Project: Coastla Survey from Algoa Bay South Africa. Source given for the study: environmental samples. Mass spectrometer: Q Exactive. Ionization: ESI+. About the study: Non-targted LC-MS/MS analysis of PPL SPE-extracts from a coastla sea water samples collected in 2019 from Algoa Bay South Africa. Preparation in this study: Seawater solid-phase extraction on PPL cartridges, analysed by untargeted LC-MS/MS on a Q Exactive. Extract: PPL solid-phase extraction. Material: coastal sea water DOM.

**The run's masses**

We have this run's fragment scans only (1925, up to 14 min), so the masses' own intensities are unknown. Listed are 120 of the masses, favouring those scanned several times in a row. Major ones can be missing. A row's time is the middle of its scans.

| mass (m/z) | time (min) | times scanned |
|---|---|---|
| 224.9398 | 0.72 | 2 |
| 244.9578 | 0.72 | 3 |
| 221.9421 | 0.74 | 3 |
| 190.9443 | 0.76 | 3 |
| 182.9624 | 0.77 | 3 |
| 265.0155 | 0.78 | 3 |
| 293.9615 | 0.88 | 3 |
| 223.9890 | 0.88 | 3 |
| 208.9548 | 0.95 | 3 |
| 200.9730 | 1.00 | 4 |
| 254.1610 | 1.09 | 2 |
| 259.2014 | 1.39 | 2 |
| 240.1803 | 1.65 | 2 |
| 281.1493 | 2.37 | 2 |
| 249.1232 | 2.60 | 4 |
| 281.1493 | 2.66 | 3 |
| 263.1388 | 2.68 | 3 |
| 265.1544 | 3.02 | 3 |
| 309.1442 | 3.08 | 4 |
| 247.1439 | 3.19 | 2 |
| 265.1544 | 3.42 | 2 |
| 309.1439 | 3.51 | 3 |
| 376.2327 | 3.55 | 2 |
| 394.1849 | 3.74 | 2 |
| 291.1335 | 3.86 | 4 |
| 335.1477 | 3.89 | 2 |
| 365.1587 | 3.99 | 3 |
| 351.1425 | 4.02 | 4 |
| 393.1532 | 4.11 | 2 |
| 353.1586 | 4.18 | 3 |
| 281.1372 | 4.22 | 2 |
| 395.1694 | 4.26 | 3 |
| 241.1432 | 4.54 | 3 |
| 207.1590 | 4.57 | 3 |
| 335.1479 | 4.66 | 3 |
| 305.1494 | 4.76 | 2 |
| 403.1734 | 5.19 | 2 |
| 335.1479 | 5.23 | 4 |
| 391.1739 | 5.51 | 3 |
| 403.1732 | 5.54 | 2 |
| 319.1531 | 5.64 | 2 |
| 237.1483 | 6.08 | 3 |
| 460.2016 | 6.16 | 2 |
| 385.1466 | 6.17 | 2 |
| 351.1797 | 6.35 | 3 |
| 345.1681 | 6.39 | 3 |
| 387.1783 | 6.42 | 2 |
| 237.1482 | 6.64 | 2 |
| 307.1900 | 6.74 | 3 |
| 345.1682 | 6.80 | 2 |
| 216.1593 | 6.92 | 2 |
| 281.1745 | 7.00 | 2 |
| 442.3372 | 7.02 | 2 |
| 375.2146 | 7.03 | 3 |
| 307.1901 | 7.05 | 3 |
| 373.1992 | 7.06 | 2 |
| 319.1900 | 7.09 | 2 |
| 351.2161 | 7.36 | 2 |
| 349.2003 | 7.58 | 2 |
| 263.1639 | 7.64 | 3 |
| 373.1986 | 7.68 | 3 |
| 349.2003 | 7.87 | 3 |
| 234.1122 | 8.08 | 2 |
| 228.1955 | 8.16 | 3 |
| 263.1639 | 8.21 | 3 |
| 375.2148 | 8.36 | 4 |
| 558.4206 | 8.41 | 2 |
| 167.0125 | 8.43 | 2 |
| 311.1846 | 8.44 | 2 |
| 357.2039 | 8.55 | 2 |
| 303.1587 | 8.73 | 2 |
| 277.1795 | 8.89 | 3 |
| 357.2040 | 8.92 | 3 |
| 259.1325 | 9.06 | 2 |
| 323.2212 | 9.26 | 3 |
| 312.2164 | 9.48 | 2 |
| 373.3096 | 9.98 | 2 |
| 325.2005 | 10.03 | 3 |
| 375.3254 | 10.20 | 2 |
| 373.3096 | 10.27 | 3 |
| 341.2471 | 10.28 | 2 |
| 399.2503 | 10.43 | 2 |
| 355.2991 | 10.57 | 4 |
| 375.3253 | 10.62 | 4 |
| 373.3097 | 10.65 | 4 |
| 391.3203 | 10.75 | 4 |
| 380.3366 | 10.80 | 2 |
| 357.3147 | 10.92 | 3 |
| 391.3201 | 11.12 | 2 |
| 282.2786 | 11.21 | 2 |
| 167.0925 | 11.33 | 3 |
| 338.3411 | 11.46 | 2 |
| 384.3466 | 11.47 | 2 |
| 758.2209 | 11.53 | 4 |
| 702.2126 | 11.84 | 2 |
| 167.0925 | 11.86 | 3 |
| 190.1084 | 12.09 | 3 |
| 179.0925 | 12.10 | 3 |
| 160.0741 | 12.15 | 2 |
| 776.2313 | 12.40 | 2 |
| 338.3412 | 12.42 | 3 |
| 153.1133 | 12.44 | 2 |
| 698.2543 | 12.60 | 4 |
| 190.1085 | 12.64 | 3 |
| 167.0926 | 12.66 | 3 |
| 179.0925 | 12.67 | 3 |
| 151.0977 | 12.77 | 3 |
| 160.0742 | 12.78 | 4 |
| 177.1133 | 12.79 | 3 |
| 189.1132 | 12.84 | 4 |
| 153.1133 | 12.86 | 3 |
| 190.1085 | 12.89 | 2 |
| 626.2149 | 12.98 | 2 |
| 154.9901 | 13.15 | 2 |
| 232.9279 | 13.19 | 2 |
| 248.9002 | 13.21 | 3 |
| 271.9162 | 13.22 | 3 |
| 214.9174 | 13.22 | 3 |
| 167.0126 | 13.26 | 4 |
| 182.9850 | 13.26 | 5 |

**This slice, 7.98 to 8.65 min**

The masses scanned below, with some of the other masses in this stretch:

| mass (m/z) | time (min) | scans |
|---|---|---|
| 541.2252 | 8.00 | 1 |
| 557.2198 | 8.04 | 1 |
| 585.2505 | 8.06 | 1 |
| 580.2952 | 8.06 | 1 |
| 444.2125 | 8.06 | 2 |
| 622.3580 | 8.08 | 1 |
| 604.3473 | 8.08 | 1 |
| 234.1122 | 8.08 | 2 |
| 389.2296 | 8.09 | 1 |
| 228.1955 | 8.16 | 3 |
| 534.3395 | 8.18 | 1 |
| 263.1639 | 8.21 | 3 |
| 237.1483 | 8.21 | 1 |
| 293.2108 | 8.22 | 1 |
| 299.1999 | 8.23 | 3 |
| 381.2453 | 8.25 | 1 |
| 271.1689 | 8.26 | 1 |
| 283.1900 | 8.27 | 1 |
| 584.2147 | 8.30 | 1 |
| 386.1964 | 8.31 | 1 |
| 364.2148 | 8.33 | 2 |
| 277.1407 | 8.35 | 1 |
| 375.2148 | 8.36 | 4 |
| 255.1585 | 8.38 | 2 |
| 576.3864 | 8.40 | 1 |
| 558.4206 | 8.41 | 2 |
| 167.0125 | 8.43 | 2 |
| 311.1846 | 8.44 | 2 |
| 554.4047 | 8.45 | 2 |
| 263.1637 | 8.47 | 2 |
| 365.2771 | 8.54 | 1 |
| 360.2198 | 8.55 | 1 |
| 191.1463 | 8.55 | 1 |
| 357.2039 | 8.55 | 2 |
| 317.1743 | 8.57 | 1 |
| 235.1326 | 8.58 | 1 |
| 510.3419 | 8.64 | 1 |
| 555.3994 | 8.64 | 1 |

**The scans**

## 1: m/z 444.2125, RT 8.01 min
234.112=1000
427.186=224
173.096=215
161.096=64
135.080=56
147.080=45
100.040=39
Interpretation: The ion is C23H30N3O6+. Confidence 1.00. Likely class: Benzene and substituted derivatives.
Peaks:
- 427.186 C23H27N2O6+ (NH3 lost)
- 234.112 C13H16NO3+
- 173.096 C12H13O+
- 161.096 C11H13O+
- 147.080 C10H11O+

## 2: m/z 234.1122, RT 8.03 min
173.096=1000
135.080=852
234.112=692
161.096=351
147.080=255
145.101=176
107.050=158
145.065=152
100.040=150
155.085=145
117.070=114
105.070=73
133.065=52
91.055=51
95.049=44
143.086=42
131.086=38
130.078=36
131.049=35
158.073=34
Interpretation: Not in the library, but it fragments like Metaxalone (Cc1cc(C)cc(OCC2CNC(=O)O2)c1) offset by +12.0000 = +C. Likely C13H15NO3, observed as [M+H]+. Treat the relationship as a lead only.
Peaks:
- 234.112 C13H16NO3+ precursor
- 173.096 C12H13O+ (CH3NO2 lost)
- 161.096 C11H13O+ (C2H3NO2 lost)
- 155.085 C12H11+ (CH5NO3 lost)
- 147.080 C10H11O+ (C3H5NO2 lost)
- 145.065 C10H9O+ (C3H7NO2 lost)
- 143.086 C11H11+ (C2H5NO3 lost)
- 131.086 C10H11+ (C3H5NO3 lost)
- 131.049 C9H7O+ (C4H9NO2 lost)
- 117.070 C9H9+ (C4H7NO3 lost)
- 107.050 C7H7O+ (C6H9NO2 lost)
- 105.070 C8H9+ (C5H7NO3 lost)
- 100.040 C4H6NO2+ (C9H10O lost)
- 95.049 C6H7O+ (C7H9NO2 lost)
- 91.055 C7H7+ (C6H9NO3 lost)

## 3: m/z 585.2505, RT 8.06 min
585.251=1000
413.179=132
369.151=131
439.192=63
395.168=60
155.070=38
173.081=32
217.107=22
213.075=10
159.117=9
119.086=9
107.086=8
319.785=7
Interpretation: Ion C26H42NaO13+, likely [M+Na]+ of C26H42O13; structure open. Confidence 0.99.
Peaks:
- 585.251 C26H42NaO13+ precursor
- 413.179 C18H30NaO9+ (C8H12O4 lost)
- 395.168 C18H28NaO8+ (C8H14O5 lost)
- 369.151 C16H26NaO8+
- 217.107 C10H17O5+
- 213.075 C8H14NaO5+
- 173.081 C8H13O4+
- 155.070 C8H11O3+
- 119.086 C9H11+
- 107.086 C8H11+

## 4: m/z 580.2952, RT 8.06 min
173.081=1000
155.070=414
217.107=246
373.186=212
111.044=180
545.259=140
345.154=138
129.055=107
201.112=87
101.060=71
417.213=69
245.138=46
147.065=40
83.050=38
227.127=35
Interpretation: Comes out with scan 3, and the two masses fit one molecule, C26H42O13, as [M+Na]+ there and [M+NH4]+ here. So this ion is probably C26H46NO13+.
Peaks:
- 545.259 C26H41O12+ (H2O + NH3 lost)
- 417.213 C20H33O9+ (C6H13NO4 lost)
- 373.186 C18H29O8+
- 345.154 C16H25O8+
- 245.138 C12H21O5+
- 217.107 C10H17O5+
- 201.112 C10H17O4+
- 173.081 C8H13O4+
- 155.070 C8H11O3+
- 147.065 C6H11O4+
- 129.055 C6H9O3+
- 111.044 C6H7O2+
- 101.060 C5H9O2+

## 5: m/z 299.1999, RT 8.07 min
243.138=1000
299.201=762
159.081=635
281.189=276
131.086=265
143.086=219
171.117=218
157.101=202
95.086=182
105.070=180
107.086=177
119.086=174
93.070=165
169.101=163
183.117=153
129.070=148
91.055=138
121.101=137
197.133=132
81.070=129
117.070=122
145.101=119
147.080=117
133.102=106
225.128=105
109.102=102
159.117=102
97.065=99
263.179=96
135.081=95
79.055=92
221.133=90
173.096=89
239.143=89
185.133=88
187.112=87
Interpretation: Tentative composition C20H27O2+. Confidence 0.78.
Peaks:
- 299.201 C20H27O2+ precursor
- 263.179 C20H23+ (2 H2O lost)
- 243.138 C16H19O2+ (C4H8 lost)
- 239.143 C17H19O+ (C3H8O lost)
- 225.128 C16H17O+ (C4H10O lost)
- 221.133 C17H17+
- 197.133 C15H17+ (C5H10O2 lost)
- 187.112 C13H15O+ (C7H12O lost)
- 185.133 C14H17+ (C6H10O2 lost)
- 183.117 C14H15+ (C6H12O2 lost)
- 173.096 C12H13O+ (C8H14O lost)
- 171.117 C13H15+ (C7H12O2 lost)
- 169.101 C13H13+ (C7H14O2 lost)
- 159.081 C11H11O+ (C9H16O lost)
- 157.101 C12H13+ (C8H14O2 lost)
- 147.080 C10H11O+ (C10H16O lost)
- 143.086 C11H11+ (C9H16O2 lost)
- 131.086 C10H11+ (C10H16O2 lost)
- 129.070 C10H9+ (C10H18O2 lost)
- 119.086 C9H11+ (C11H16O2 lost)
- 117.070 C9H9+ (C11H18O2 lost)
- 109.102 C8H13+ (C12H14O2 lost)
- 107.086 C8H11+ (C12H16O2 lost)
- 105.070 C8H9+ (C12H18O2 lost)
- 97.065 C6H9O+
- 95.086 C7H11+
- 93.070 C7H9+
- 91.055 C7H7+
- 81.070 C6H9+
- 79.055 C6H7+

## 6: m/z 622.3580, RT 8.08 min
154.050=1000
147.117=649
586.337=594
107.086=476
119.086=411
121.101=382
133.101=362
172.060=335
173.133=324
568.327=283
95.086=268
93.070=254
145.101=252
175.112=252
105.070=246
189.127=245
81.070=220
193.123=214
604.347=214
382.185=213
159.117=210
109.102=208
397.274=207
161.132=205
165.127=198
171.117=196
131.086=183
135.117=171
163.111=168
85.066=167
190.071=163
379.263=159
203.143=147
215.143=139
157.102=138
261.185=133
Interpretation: The ion is C33H52NO10+. Confidence 0.97.
Peaks:
- 586.337 C33H48NO8+ (2 H2O lost)
- 568.327 C33H46NO7+ (3 H2O lost)
- 397.274 C26H37O3+
- 382.185 C19H28NO7+
- 379.263 C26H35O2+
- 261.185 C17H25O2+
- 215.143 C15H19O+
- 203.143 C14H19O+
- 193.123 C12H17O2+
- 190.071 C7H12NO5+
- 189.127 C13H17O+
- 175.112 C12H15O+
- 173.133 C13H17+
- 172.060 C7H10NO4+
- 171.117 C13H15+
- 165.127 C11H17O+
- 163.111 C11H15O+
- 161.132 C12H17+
- 157.102 C12H13+
- 154.050 C7H8NO3+
- 147.117 C11H15+
- 135.117 C10H15+
- 131.086 C10H11+
- 119.086 C9H11+
- 109.102 C8H13+
- 107.086 C8H11+
- 105.070 C8H9+
- 95.086 C7H11+
- 93.070 C7H9+
- 85.066 C5H9O+
- 81.070 C6H9+

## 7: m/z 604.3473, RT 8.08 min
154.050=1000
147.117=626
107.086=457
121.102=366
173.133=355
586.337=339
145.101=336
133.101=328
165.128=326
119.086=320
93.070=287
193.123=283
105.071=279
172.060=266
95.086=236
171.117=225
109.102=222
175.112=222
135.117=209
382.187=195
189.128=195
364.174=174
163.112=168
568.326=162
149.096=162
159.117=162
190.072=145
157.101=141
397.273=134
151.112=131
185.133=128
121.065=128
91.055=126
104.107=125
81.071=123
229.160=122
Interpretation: The ion is C33H50NO9+. Confidence 0.99.
Peaks:
- 586.337 C33H48NO8+ (H2O lost)
- 568.326 C33H46NO7+ (2 H2O lost)
- 397.273 C26H37O3+
- 382.187 C19H28NO7+
- 229.160 C16H21O+
- 193.123 C12H17O2+
- 190.072 C7H12NO5+
- 189.128 C13H17O+
- 185.133 C14H17+
- 175.112 C12H15O+
- 173.133 C13H17+
- 172.060 C7H10NO4+
- 171.117 C13H15+
- 165.128 C11H17O+
- 163.112 C11H15O+
- 157.101 C12H13+
- 154.050 C7H8NO3+
- 151.112 C10H15O+
- 149.096 C10H13O+
- 147.117 C11H15+
- 135.117 C10H15+
- 121.065 C8H9O+
- 119.086 C9H11+
- 109.102 C8H13+
- 107.086 C8H11+
- 105.071 C8H9+
- 104.107 C5H14NO+
- 95.086 C7H11+
- 93.070 C7H9+
- 91.055 C7H7+
- 81.071 C6H9+

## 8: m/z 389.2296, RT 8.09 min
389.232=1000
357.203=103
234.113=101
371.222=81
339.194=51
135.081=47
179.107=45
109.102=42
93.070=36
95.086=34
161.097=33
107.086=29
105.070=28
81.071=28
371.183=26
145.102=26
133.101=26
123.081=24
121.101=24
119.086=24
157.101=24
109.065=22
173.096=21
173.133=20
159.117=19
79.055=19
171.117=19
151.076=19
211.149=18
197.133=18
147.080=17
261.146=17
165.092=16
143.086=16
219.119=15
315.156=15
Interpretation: Ion C21H34NaO5+, likely [M+Na]+ of C21H34O5; structure open. Confidence 0.78.
Peaks:
- 389.232 C21H34NaO5+ precursor
- 357.203 C20H30NaO4+ (CH4O lost)
- 211.149 C16H19+
- 197.133 C15H17+
- 179.107 C11H15O2+
- 173.133 C13H17+
- 173.096 C12H13O+
- 171.117 C13H15+
- 165.092 C10H13O2+
- 161.097 C11H13O+
- 157.101 C12H13+
- 151.076 C9H11O2+
- 147.080 C10H11O+
- 143.086 C11H11+
- 123.081 C8H11O+
- 119.086 C9H11+
- 109.102 C8H13+
- 109.065 C7H9O+
- 107.086 C8H11+
- 105.070 C8H9+
- 95.086 C7H11+
- 93.070 C7H9+
- 81.071 C6H9+
- 79.055 C6H7+

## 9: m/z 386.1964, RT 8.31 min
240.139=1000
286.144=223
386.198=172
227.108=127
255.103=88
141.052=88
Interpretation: Likely Boc-N-Me-Tyr(Bzl)-OH, CN(C(=O)OC(C)(C)C)C(Cc1ccc(OCc2ccccc2)cc1)C(=O)O (C22H27NO5, [M+H]+). Confidence 0.70.
Structure candidates for C22H27NO5 [M+H]+, most likely first:
- 70% Boc-N-Me-Tyr(Bzl)-OH, CN(C(=O)OC(C)(C)C)C(Cc1ccc(OCc2ccccc2)cc1)C(=O)O
- 30% other
Peaks:
- 386.198 C22H28NO5+ precursor
- 286.144 C17H20NO3+ (C5H8O2 lost)
- 240.139 C16H18NO+ (C6H10O4 lost)
- 227.108 C15H15O2+ (C7H13NO3 lost)

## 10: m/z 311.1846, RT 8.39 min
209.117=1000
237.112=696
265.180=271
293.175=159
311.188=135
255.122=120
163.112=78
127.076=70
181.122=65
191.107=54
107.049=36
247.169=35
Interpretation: The ion is C17H27O5+. Confidence 0.94.
Peaks:
- 311.188 C17H27O5+ precursor
- 293.175 C17H25O4+ (H2O lost)
- 265.180 C16H25O3+ (CH2O2 lost)
- 255.122 C13H19O5+ (C4H8 lost)
- 237.112 C13H17O4+ (C4H10O lost)
- 209.117 C12H17O3+ (C5H10O2 lost)
- 191.107 C12H15O2+ (C5H12O3 lost)
- 181.122 C11H17O2+ (C6H10O3 lost)
- 163.112 C11H15O+ (C6H12O4 lost)
- 127.076 C7H11O2+ (C10H16O3 lost)

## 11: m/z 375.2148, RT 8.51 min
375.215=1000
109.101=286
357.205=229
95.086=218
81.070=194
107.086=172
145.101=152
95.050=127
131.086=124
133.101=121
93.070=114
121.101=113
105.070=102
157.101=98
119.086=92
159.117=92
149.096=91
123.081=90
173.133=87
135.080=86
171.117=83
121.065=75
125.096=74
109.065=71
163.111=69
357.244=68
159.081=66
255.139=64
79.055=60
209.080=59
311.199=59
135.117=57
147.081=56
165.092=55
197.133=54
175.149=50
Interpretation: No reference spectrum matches. Ranked ion formulas (unconfirmed): C20H32NaO5+, score 0.18. Precursor loses H2O to 357.205, CH2O2 + H2O to 311.199. Low-mass fragments fit 173.133 C13H17+, 171.117 C13H15+, 157.101 C12H13+, 149.096 C10H13O+, 135.117 C10H15+, 131.086 C10H11+, 125.096 C8H13O+, 123.081 C8H11O+, 121.065 C8H9O+, 119.086 C9H11+, 109.101 C8H13+, 109.065 C7H9O+, 107.086 C8H11+, 105.070 C8H9+, 95.086 C7H11+, 95.050 C6H7O+, 93.070 C7H9+, 81.070 C6H9+.

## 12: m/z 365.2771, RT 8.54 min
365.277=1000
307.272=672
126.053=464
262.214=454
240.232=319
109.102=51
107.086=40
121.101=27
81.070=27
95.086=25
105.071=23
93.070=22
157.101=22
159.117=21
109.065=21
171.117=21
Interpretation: [M+Na]+ of C19H38N2O3: Lauramidopropyl betaine, CCCCCCCCCCCC(=O)NCCC[N+](C)(C)CC(=O)[O-], or an isomer much like it. Confidence 0.91. Likely class: Carboxylic acids and derivatives.
Peaks:
- 365.277 C19H38N2NaO3+ precursor
- 307.272 C17H36N2NaO+ (C2H2O2 lost)
- 262.214 C15H29NNaO+ (C4H9NO2 lost)
- 240.232 C15H30NO+ (C4H8NNaO2 lost)
- 126.053 C4H9NNaO2+
- 109.102 C8H13+
- 107.086 C8H11+

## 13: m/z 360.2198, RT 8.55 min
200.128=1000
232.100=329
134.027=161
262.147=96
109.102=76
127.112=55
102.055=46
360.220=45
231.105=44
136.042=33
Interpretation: Tentative composition C18H34NO4S+. Confidence 0.67.
Peaks:
- 360.220 C18H34NO4S+ precursor
- 262.147 C12H24NO3S+ (C6H10O lost)
- 232.100 C10H18NO3S+ (C8H16O lost)
- 231.105 C11H19O3S+ (C7H15NO lost)
- 200.128 C10H18NO3+ (C8H16OS lost)
- 134.027 C4H8NO2S+
- 127.112 C8H15O+
- 109.102 C8H13+
- 102.055 C4H8NO2+

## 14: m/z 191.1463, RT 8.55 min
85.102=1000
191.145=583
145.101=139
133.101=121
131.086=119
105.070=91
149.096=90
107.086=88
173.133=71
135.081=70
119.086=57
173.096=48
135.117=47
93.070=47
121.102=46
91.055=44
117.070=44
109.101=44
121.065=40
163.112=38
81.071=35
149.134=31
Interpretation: Tentative composition C10H23OS+. Confidence 0.56.
Peaks:
- 191.145 C10H23OS+ precursor
- 109.101 C8H13+
- 85.102 C6H13+ (C4H10OS lost)

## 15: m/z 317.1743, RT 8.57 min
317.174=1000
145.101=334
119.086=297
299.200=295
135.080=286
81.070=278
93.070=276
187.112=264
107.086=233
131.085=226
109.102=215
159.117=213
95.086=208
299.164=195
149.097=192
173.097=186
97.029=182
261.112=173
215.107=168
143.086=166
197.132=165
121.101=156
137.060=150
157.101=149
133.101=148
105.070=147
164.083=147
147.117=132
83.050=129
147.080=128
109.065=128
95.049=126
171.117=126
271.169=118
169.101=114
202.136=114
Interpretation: The ion is C19H25O4+. Confidence 1.00.
Peaks:
- 317.174 C19H25O4+ precursor
- 299.164 C19H23O3+ (H2O lost)
- 271.169 C18H23O2+ (CH2O2 lost)
- 261.112 C15H17O4+ (C4H8 lost)
- 215.107 C14H15O2+ (C5H10O2 lost)
- 202.136 C14H18O+•
- 197.132 C15H17+ (C4H8O4 lost)
- 187.112 C13H15O+ (C6H10O3 lost)
- 173.097 C12H13O+ (C7H12O3 lost)
- 171.117 C13H15+ (C6H10O4 lost)
- 169.101 C13H13+ (C6H12O4 lost)
- 164.083 C10H12O2+•
- 157.101 C12H13+ (C7H12O4 lost)
- 149.097 C10H13O+ (C9H12O3 lost)
- 147.117 C11H15+ (C8H10O4 lost)
- 147.080 C10H11O+ (C9H14O3 lost)
- 143.086 C11H11+ (C8H14O4 lost)
- 137.060 C8H9O2+ (C11H16O2 lost)
- 131.085 C10H11+ (C9H14O4 lost)
- 119.086 C9H11+ (C10H14O4 lost)
- 109.102 C8H13+
- 109.065 C7H9O+
- 107.086 C8H11+
- 105.070 C8H9+
- 97.029 C5H5O2+
- 95.086 C7H11+
- 95.049 C6H7O+
- 93.070 C7H9+
- 83.050 C5H7O+
- 81.070 C6H9+

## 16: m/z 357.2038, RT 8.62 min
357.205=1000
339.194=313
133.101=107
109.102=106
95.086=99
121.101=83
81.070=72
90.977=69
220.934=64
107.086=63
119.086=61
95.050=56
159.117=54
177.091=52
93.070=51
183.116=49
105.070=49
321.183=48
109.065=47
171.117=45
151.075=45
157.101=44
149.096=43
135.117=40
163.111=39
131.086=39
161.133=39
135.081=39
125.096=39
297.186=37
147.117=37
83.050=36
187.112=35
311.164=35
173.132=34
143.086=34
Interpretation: Ion C20H30NaO4+, likely [M+Na]+ of C20H30O4; structure open. Confidence 0.83.
Peaks:
- 357.205 C20H30NaO4+ precursor
- 339.194 C20H28NaO3+ (H2O lost)
- 297.186 C20H25O2+
- 187.112 C13H15O+ (C7H15NaO3 lost)
- 183.116 C14H15+
- 177.091 C11H13O2+ (C9H17NaO2 lost)
- 173.132 C13H17+ (C7H13NaO4 lost)
- 171.117 C13H15+ (C7H15NaO4 lost)
- 163.111 C11H15O+ (C9H15NaO3 lost)
- 161.133 C12H17+ (C8H13NaO4 lost)
- 157.101 C12H13+
- 151.075 C9H11O2+
- 149.096 C10H13O+
- 147.117 C11H15+
- 143.086 C11H11+
- 135.117 C10H15+
- 131.086 C10H11+
- 125.096 C8H13O+
- 119.086 C9H11+
- 109.102 C8H13+
- 109.065 C7H9O+
- 107.086 C8H11+
- 105.070 C8H9+
- 95.086 C7H11+
- 95.050 C6H7O+
- 93.070 C7H9+
- 83.050 C5H7O+
- 81.070 C6H9+

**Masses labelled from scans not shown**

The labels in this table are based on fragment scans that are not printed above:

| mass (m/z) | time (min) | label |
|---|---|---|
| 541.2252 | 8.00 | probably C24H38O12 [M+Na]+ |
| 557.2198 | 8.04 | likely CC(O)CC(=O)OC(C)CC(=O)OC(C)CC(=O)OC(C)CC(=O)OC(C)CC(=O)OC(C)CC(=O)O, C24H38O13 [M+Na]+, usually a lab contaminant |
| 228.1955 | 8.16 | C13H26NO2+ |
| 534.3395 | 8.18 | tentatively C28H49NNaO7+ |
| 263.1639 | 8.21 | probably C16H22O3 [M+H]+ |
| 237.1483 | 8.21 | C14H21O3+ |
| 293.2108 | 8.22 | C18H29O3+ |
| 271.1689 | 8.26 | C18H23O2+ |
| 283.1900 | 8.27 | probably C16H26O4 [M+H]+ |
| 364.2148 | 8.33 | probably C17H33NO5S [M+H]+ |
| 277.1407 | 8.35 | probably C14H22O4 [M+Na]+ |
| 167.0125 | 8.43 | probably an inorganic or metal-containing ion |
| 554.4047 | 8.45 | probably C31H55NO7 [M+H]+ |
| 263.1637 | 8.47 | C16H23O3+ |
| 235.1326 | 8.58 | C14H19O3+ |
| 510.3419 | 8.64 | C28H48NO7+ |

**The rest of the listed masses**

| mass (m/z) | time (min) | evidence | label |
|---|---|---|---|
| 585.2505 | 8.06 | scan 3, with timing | probably [M+Na]+ of the molecule that gives 580.2952 (C26H42O13) |
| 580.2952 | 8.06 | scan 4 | probably C26H42O13 [M+NH4]+ |
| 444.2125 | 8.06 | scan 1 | C23H30N3O6+ |
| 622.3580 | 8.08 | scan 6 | C33H52NO10+ |
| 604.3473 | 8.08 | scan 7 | C33H50NO9+ |
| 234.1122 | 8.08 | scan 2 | probably C13H15NO3 [M+H]+ |
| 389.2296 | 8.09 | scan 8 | probably C21H34O5 [M+Na]+ |
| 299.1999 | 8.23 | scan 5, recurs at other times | tentatively C20H27O2+ (perhaps background, or a peak's tail) |
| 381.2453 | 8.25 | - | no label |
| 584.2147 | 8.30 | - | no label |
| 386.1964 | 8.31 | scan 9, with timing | likely Boc-N-Me-Tyr(Bzl)-OH, C22H27NO5 [M+H]+, though it may just be [M+Na]+ of the molecule that gives 364.2148 (C17H33NO5S) |
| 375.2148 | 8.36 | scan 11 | no label |
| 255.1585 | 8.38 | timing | probably [M+H]+ of the molecule that gives 277.1407 (C14H22O4) |
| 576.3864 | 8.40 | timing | probably [M+Na]+ of the molecule that gives 554.4047 (C31H55NO7) |
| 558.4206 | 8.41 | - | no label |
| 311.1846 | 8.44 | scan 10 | C17H27O5+ |
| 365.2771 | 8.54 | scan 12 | Lauramidopropyl betaine or an isomer, C19H38N2O3 [M+Na]+, usually a lab contaminant |
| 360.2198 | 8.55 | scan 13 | tentatively C18H34NO4S+ |
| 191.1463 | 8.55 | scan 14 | tentatively C10H23OS+ |
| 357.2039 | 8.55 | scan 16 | probably C20H30O4 [M+Na]+ |
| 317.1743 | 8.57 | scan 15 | C19H25O4+ |
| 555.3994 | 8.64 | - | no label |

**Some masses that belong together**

- At 8.06 min, 2 masses probably come from one molecule, C26H42O13: 580.2952 [M+NH4]+ and 585.2505 [M+Na]+.
- At 8.35 min, 2 masses probably come from one molecule, C14H22O4: 277.1407 [M+Na]+ and 255.1585 [M+H]+.
- At 8.45 min, 2 masses probably come from one molecule, C31H55NO7: 554.4047 [M+H]+ and 576.3864 [M+Na]+.